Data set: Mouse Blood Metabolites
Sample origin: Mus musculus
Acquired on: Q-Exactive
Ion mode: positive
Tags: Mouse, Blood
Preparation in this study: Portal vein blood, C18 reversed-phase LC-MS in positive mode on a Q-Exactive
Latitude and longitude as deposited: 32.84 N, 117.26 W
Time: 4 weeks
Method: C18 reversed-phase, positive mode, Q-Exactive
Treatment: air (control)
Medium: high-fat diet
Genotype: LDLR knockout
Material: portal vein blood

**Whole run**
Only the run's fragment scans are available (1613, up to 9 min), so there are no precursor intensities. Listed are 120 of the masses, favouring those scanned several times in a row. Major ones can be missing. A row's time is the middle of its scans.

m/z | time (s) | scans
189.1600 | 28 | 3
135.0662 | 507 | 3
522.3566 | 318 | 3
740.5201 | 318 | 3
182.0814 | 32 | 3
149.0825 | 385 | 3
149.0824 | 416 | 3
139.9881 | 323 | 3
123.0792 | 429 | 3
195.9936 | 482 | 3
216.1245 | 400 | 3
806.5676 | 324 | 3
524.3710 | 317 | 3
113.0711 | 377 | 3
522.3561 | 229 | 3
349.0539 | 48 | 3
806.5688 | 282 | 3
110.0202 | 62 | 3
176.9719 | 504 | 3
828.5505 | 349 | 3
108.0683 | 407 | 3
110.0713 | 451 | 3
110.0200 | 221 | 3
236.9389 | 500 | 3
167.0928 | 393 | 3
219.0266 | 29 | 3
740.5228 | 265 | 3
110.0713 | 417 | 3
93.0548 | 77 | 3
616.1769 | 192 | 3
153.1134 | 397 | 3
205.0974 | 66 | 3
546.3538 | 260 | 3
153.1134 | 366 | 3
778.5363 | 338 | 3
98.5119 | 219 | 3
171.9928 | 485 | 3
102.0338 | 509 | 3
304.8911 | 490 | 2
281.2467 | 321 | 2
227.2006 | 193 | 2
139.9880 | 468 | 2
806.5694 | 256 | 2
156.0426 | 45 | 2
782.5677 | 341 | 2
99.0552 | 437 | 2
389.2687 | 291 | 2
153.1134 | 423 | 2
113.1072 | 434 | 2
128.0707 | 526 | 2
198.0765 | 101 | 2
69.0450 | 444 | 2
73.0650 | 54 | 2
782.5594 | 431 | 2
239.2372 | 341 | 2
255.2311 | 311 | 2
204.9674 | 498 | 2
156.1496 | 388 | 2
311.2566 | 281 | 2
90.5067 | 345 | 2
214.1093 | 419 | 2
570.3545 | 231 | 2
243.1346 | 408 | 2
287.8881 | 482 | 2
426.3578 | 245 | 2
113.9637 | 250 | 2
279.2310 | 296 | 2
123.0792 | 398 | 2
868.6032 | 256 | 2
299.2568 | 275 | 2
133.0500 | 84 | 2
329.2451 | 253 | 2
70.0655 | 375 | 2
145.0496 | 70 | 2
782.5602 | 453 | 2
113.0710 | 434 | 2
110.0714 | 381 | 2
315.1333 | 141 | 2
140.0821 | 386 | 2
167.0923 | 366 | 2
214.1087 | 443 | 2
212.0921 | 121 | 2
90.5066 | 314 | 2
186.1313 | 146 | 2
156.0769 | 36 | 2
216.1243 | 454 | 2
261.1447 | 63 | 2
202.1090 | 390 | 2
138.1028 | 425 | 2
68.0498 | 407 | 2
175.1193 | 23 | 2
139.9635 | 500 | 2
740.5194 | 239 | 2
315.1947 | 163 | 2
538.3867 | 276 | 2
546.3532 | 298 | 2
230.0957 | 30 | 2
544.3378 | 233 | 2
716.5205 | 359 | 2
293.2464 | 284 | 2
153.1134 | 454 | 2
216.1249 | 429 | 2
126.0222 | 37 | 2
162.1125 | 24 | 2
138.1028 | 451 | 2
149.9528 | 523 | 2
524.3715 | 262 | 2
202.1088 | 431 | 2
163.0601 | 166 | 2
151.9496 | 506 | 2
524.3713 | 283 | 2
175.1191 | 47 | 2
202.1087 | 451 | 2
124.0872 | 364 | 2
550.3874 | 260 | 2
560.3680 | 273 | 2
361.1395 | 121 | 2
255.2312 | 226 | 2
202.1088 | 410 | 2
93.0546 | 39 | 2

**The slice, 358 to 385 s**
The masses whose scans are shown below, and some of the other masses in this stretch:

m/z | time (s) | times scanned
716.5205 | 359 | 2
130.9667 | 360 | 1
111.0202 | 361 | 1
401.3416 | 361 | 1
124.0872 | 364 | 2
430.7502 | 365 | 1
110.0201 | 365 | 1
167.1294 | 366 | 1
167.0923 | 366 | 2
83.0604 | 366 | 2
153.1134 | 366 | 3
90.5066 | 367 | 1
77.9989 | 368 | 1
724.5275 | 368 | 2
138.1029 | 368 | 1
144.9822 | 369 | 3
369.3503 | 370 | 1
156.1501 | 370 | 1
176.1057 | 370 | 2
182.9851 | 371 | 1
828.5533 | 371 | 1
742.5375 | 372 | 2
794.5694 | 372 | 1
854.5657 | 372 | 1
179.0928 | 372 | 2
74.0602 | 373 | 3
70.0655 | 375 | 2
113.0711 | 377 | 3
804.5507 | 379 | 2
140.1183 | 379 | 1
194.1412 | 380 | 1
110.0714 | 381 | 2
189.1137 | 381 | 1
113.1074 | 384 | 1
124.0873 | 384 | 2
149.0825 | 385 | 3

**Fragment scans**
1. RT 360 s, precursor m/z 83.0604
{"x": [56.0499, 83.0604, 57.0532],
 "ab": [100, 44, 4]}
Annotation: C4H7N2+; most likely C4H6N2 as [M+H]+. No structure assigned.
Ranked candidates for C4H6N2 [M+H]+: Fomepizole, Cc1cn[nH]c1, p=0.39; 4-methylimidazole, Cc1cnc[nH]1, p=0.09; not listed, p=0.52
Fragment ions: 56.0499 C3H6N+ loss of HCN; 83.0604 C4H7N2+ precursor

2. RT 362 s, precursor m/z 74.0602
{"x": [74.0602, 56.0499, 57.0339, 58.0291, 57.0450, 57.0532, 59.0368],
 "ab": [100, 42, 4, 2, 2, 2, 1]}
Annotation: C3H8NO+; most likely C3H7NO as [M+H]+. No structure assigned.
Ranked candidates for C3H7NO [M+H]+: Aminoacetone, CC(=O)CN, p=0.42; Acetone oxime, CC(C)=NO, p=0.06; N-Methylacetamide, CNC(C)=O, p=0.03; 3-Aminopropanal, NCCC=O, p=0.03; not listed, p=0.46
Fragment ions: 56.0499 C3H6N+ loss of H2O; 57.0339 C3H5O+ loss of NH3; 58.0291 C2H4NO+ loss of CH4; 74.0602 C3H8NO+ precursor

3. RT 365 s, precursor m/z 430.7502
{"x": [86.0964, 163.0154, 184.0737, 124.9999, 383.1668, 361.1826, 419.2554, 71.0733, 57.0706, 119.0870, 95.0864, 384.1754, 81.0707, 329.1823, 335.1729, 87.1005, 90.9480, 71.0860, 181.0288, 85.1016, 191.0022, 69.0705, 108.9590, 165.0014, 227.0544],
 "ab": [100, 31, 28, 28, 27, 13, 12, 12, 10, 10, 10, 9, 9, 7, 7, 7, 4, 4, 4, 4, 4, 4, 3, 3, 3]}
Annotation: By mass alone: 95.0864 C7H11+, 86.0964 C5H12N+, 81.0707 C6H9+, 57.0706 C4H9+.

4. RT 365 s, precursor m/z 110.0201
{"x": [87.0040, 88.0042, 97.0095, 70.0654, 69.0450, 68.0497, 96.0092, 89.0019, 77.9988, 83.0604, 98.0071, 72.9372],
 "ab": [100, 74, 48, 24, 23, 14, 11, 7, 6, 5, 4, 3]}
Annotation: No confident match or formula.

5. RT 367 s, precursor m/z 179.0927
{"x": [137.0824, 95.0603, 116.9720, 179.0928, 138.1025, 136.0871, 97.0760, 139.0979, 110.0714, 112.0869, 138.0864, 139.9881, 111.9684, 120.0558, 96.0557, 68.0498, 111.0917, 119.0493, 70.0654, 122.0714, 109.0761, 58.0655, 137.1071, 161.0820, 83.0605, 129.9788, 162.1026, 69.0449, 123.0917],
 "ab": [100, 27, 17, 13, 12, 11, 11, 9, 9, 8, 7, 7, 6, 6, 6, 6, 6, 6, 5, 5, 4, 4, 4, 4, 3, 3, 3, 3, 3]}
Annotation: C8H11N4O+; most likely C8H10N4O as [M+H]+. No structure assigned.
Fragment ions: 58.0655 C3H8N+; 68.0498 C4H6N+; 70.0654 C4H8N+; 95.0603 C5H7N2+ loss of C3H4N2O; 96.0557 C4H6N3+ loss of C4H5NO; 97.0760 C5H9N2+ loss of C3H2N2O; 109.0761 C6H9N2+ loss of C2H2N2O; 110.0714 C5H8N3+ loss of C3H3NO; 111.0917 C6H11N2+ loss of C2N2O; 112.0869 C5H10N3+ loss of C3HNO; 120.0558 C6H6N3+ loss of C2H5NO; 122.0714 C6H8N3+ loss of C2H3NO; 136.0871 C7H10N3+ loss of HNCO; 137.0824 C6H9N4+ loss of C2H2O; 179.0928 C8H11N4O+ precursor

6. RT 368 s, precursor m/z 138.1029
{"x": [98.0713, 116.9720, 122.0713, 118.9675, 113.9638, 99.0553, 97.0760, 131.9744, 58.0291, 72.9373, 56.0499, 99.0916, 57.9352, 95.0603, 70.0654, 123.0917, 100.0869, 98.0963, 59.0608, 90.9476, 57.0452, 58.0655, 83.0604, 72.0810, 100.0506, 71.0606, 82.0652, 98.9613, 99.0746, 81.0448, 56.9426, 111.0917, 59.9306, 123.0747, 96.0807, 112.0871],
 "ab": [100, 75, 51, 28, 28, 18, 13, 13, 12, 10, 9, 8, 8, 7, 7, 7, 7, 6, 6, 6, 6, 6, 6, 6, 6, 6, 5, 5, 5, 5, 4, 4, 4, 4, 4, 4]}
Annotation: Ion formula C7H12N3+; adduct and structure open. Much of the strong signal is not assigned to this ion.

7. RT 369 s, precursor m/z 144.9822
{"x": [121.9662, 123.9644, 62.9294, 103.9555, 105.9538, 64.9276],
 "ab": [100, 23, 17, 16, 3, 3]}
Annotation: Likely inorganic or metal-containing ion.

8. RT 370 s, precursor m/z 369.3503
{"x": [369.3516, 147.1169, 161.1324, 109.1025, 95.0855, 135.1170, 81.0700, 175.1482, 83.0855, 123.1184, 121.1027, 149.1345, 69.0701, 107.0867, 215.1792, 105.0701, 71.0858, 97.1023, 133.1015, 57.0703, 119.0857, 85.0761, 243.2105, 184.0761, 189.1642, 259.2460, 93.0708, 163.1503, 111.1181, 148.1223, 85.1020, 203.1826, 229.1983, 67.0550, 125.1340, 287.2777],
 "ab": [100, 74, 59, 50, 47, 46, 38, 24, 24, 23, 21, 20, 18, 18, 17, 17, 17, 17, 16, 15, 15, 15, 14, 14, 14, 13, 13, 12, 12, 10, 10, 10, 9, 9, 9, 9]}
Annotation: [M+H-2H2O]+ of C27H48O2; a weak lead is 5-beta-cholestan-3-beta,6-beta-diol, CC(C)CCCC(C)C1CCC2C3CC(O)C4CC(O)CCC4(C)C3CCC12C or something close to it. Likely class: Steroids and steroid derivatives.
Fragment ions: 57.0703 C4H9+; 67.0550 C5H7+; 69.0701 C5H9+; 71.0858 C5H11+; 81.0700 C6H9+; 83.0855 C6H11+; 85.1020 C6H13+; 93.0708 C7H9+; 95.0855 C7H11+; 97.1023 C7H13+; 105.0701 C8H9+; 119.0857 C9H11+; 133.1015 C10H13+; 135.1170 C10H15+; 147.1169 C11H15+; 161.1324 C12H17+; 175.1482 C13H19+; 189.1642 C14H21+; 215.1792 C16H23+; 243.2105 C18H27+; 369.3516 C27H45+ precursor

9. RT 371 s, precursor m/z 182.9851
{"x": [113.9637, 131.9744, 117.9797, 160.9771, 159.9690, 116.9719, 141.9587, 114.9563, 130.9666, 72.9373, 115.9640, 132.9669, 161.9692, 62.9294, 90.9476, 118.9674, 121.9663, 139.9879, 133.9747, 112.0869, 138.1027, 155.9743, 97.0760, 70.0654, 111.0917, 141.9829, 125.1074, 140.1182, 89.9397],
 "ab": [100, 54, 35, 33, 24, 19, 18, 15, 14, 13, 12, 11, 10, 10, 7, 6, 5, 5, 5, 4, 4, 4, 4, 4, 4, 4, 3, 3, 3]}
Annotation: Likely inorganic or metal-containing ion.

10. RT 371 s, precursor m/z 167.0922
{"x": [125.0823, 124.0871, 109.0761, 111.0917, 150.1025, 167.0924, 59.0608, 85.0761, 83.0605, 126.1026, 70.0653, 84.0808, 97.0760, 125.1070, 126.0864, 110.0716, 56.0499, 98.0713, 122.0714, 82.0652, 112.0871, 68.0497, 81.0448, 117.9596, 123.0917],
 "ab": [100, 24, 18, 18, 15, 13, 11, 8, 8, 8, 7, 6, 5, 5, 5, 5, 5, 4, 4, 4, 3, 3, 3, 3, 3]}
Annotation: C7H11N4O+; most likely C7H10N4O as [M+H]+. No structure assigned. Likely class: Organonitrogen compounds.
Ranked candidates for C7H10N4O [M+H]+: CC(=O)Nc1nc(C)nc(C)n1 (in silico), p=0.09; CC(=O)Nc1nnc(C)c(C)n1 (in silico), p=0.05; N-(4-amino-2-methylpyrimidin-5-yl)acetamide, CC(=O)Nc1cnc(C)nc1N, p=0.04; not listed, p=0.82
Fragment ions: 56.0499 C3H6N+; 59.0608 C2H7N2+; 70.0653 C4H8N+ loss of C3H3N3O; 83.0605 C4H7N2+ loss of C3H4N2O; 84.0808 C5H10N+ loss of C2HN3O; 85.0761 C4H9N2+ loss of C3H2N2O; 97.0760 C5H9N2+ loss of C2H2N2O; 98.0713 C4H8N3+ loss of C3H3NO; 109.0761 C6H9N2+ loss of CH2N2O; 110.0716 C5H8N3+ loss of C2H3NO; 111.0917 C6H11N2+ loss of CN2O; 124.0871 C6H10N3+ loss of HNCO; 125.0823 C5H9N4+ loss of C2H2O; 167.0924 C7H11N4O+ precursor

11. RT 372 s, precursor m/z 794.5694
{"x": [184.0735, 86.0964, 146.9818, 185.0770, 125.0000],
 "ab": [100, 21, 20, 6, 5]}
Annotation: Ion formula probably C45H81NO8P+.
Fragment ions: 86.0964 C5H12N+; 125.0000 C2H6O4P+; 184.0735 C5H15NO4P+

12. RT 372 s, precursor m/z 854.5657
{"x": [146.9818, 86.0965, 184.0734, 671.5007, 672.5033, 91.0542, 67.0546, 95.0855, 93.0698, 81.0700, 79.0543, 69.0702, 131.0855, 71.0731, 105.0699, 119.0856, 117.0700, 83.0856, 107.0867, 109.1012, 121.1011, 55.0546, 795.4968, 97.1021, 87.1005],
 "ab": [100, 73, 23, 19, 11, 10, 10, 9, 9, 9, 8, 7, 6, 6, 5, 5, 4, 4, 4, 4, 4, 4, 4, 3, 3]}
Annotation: C48H82NNaO8P+; most likely C48H82NO8P as [M+Na]+. No structure assigned. Likely class: Glycerophospholipids.
Fragment ions: 67.0546 C5H7+; 69.0702 C5H9+; 79.0543 C6H7+; 81.0700 C6H9+; 83.0856 C6H11+; 86.0965 C5H12N+; 91.0542 C7H7+; 93.0698 C7H9+; 95.0855 C7H11+; 105.0699 C8H9+; 107.0867 C8H11+; 117.0700 C9H9+; 119.0856 C9H11+; 131.0855 C10H11+; 146.9818 C2H5NaO4P+

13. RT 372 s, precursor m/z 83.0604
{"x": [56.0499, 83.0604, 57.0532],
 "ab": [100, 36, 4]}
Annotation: C4H7N2+; most likely C4H6N2 as [M+H]+. No structure assigned.
Ranked candidates for C4H6N2 [M+H]+: Fomepizole, Cc1cn[nH]c1, p=0.39; 4-methylimidazole, Cc1cnc[nH]1, p=0.09; not listed, p=0.52
Fragment ions: 56.0499 C3H6N+ loss of HCN; 83.0604 C4H7N2+ precursor

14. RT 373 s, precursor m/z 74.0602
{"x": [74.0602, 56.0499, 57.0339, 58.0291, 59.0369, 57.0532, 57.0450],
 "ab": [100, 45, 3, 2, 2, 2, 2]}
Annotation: C3H8NO+; most likely C3H7NO as [M+H]+. No structure assigned.
Ranked candidates for C3H7NO [M+H]+: Aminoacetone, CC(=O)CN, p=0.42; Acetone oxime, CC(C)=NO, p=0.06; N-Methylacetamide, CNC(C)=O, p=0.03; 3-Aminopropanal, NCCC=O, p=0.03; not listed, p=0.46
Fragment ions: 56.0499 C3H6N+ loss of H2O; 57.0339 C3H5O+ loss of NH3; 58.0291 C2H4NO+ loss of CH4; 74.0602 C3H8NO+ precursor

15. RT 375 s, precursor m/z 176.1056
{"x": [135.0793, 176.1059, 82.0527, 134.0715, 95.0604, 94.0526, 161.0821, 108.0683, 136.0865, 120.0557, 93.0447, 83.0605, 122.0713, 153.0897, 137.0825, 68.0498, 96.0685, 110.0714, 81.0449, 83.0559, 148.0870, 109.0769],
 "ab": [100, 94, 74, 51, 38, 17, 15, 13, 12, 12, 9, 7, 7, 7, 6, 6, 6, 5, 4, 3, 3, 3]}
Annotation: Ion formula probably C11H14NO+. This ion alone may not settle the call.

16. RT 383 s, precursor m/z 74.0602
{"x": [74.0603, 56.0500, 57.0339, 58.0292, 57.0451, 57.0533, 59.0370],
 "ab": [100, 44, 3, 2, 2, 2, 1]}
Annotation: C3H8NO+; most likely C3H7NO as [M+H]+. No structure assigned.
Ranked candidates for C3H7NO [M+H]+: Aminoacetone, CC(=O)CN, p=0.42; Acetone oxime, CC(C)=NO, p=0.06; N-Methylacetamide, CNC(C)=O, p=0.03; 3-Aminopropanal, NCCC=O, p=0.03; not listed, p=0.46
Fragment ions: 56.0500 C3H6N+ loss of H2O; 57.0339 C3H5O+ loss of NH3; 58.0292 C2H4NO+ loss of CH4; 74.0603 C3H8NO+ precursor

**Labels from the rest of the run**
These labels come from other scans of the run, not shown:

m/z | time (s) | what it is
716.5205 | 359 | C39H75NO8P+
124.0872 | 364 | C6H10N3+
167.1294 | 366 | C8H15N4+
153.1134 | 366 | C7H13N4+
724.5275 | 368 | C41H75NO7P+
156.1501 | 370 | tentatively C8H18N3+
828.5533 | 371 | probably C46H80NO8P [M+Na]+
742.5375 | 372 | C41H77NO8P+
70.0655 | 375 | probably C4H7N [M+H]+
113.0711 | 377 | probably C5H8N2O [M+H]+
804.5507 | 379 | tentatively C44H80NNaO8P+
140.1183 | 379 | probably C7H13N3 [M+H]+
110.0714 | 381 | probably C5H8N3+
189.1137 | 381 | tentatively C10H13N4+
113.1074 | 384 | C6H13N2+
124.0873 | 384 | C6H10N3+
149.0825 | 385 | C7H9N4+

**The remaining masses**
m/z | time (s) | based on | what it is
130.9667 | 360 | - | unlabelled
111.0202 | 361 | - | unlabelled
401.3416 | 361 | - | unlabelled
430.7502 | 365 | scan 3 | unlabelled
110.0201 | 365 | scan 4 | unlabelled
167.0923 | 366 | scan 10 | probably C7H10N4O [M+H]+
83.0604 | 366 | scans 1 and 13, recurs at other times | probably C4H6N2 [M+H]+ (perhaps background, or a peak's tail)
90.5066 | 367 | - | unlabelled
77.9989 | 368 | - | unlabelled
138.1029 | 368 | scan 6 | probably C7H12N3+ (the spectrum may be mixed)
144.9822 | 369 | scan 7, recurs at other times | probably an inorganic or metal-containing ion (perhaps background, or a peak's tail)
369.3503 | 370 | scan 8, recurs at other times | tentatively 5-beta-cholestan-3-beta,6-beta-diol or an isomer, C27H48O2 [M+H-2H2O]+ (perhaps background, or a peak's tail)
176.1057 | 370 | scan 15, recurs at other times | tentatively C11H14NO+ (perhaps background, or a peak's tail)
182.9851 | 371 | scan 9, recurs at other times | probably an inorganic or metal-containing ion (perhaps background, or a peak's tail)
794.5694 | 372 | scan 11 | tentatively C45H81NO8P+
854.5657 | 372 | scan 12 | probably C48H82NO8P [M+Na]+
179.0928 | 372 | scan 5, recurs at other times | probably C8H10N4O [M+H]+ (perhaps background, or a peak's tail)
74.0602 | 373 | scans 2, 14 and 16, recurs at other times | probably C3H7NO [M+H]+ (perhaps background, or a peak's tail)
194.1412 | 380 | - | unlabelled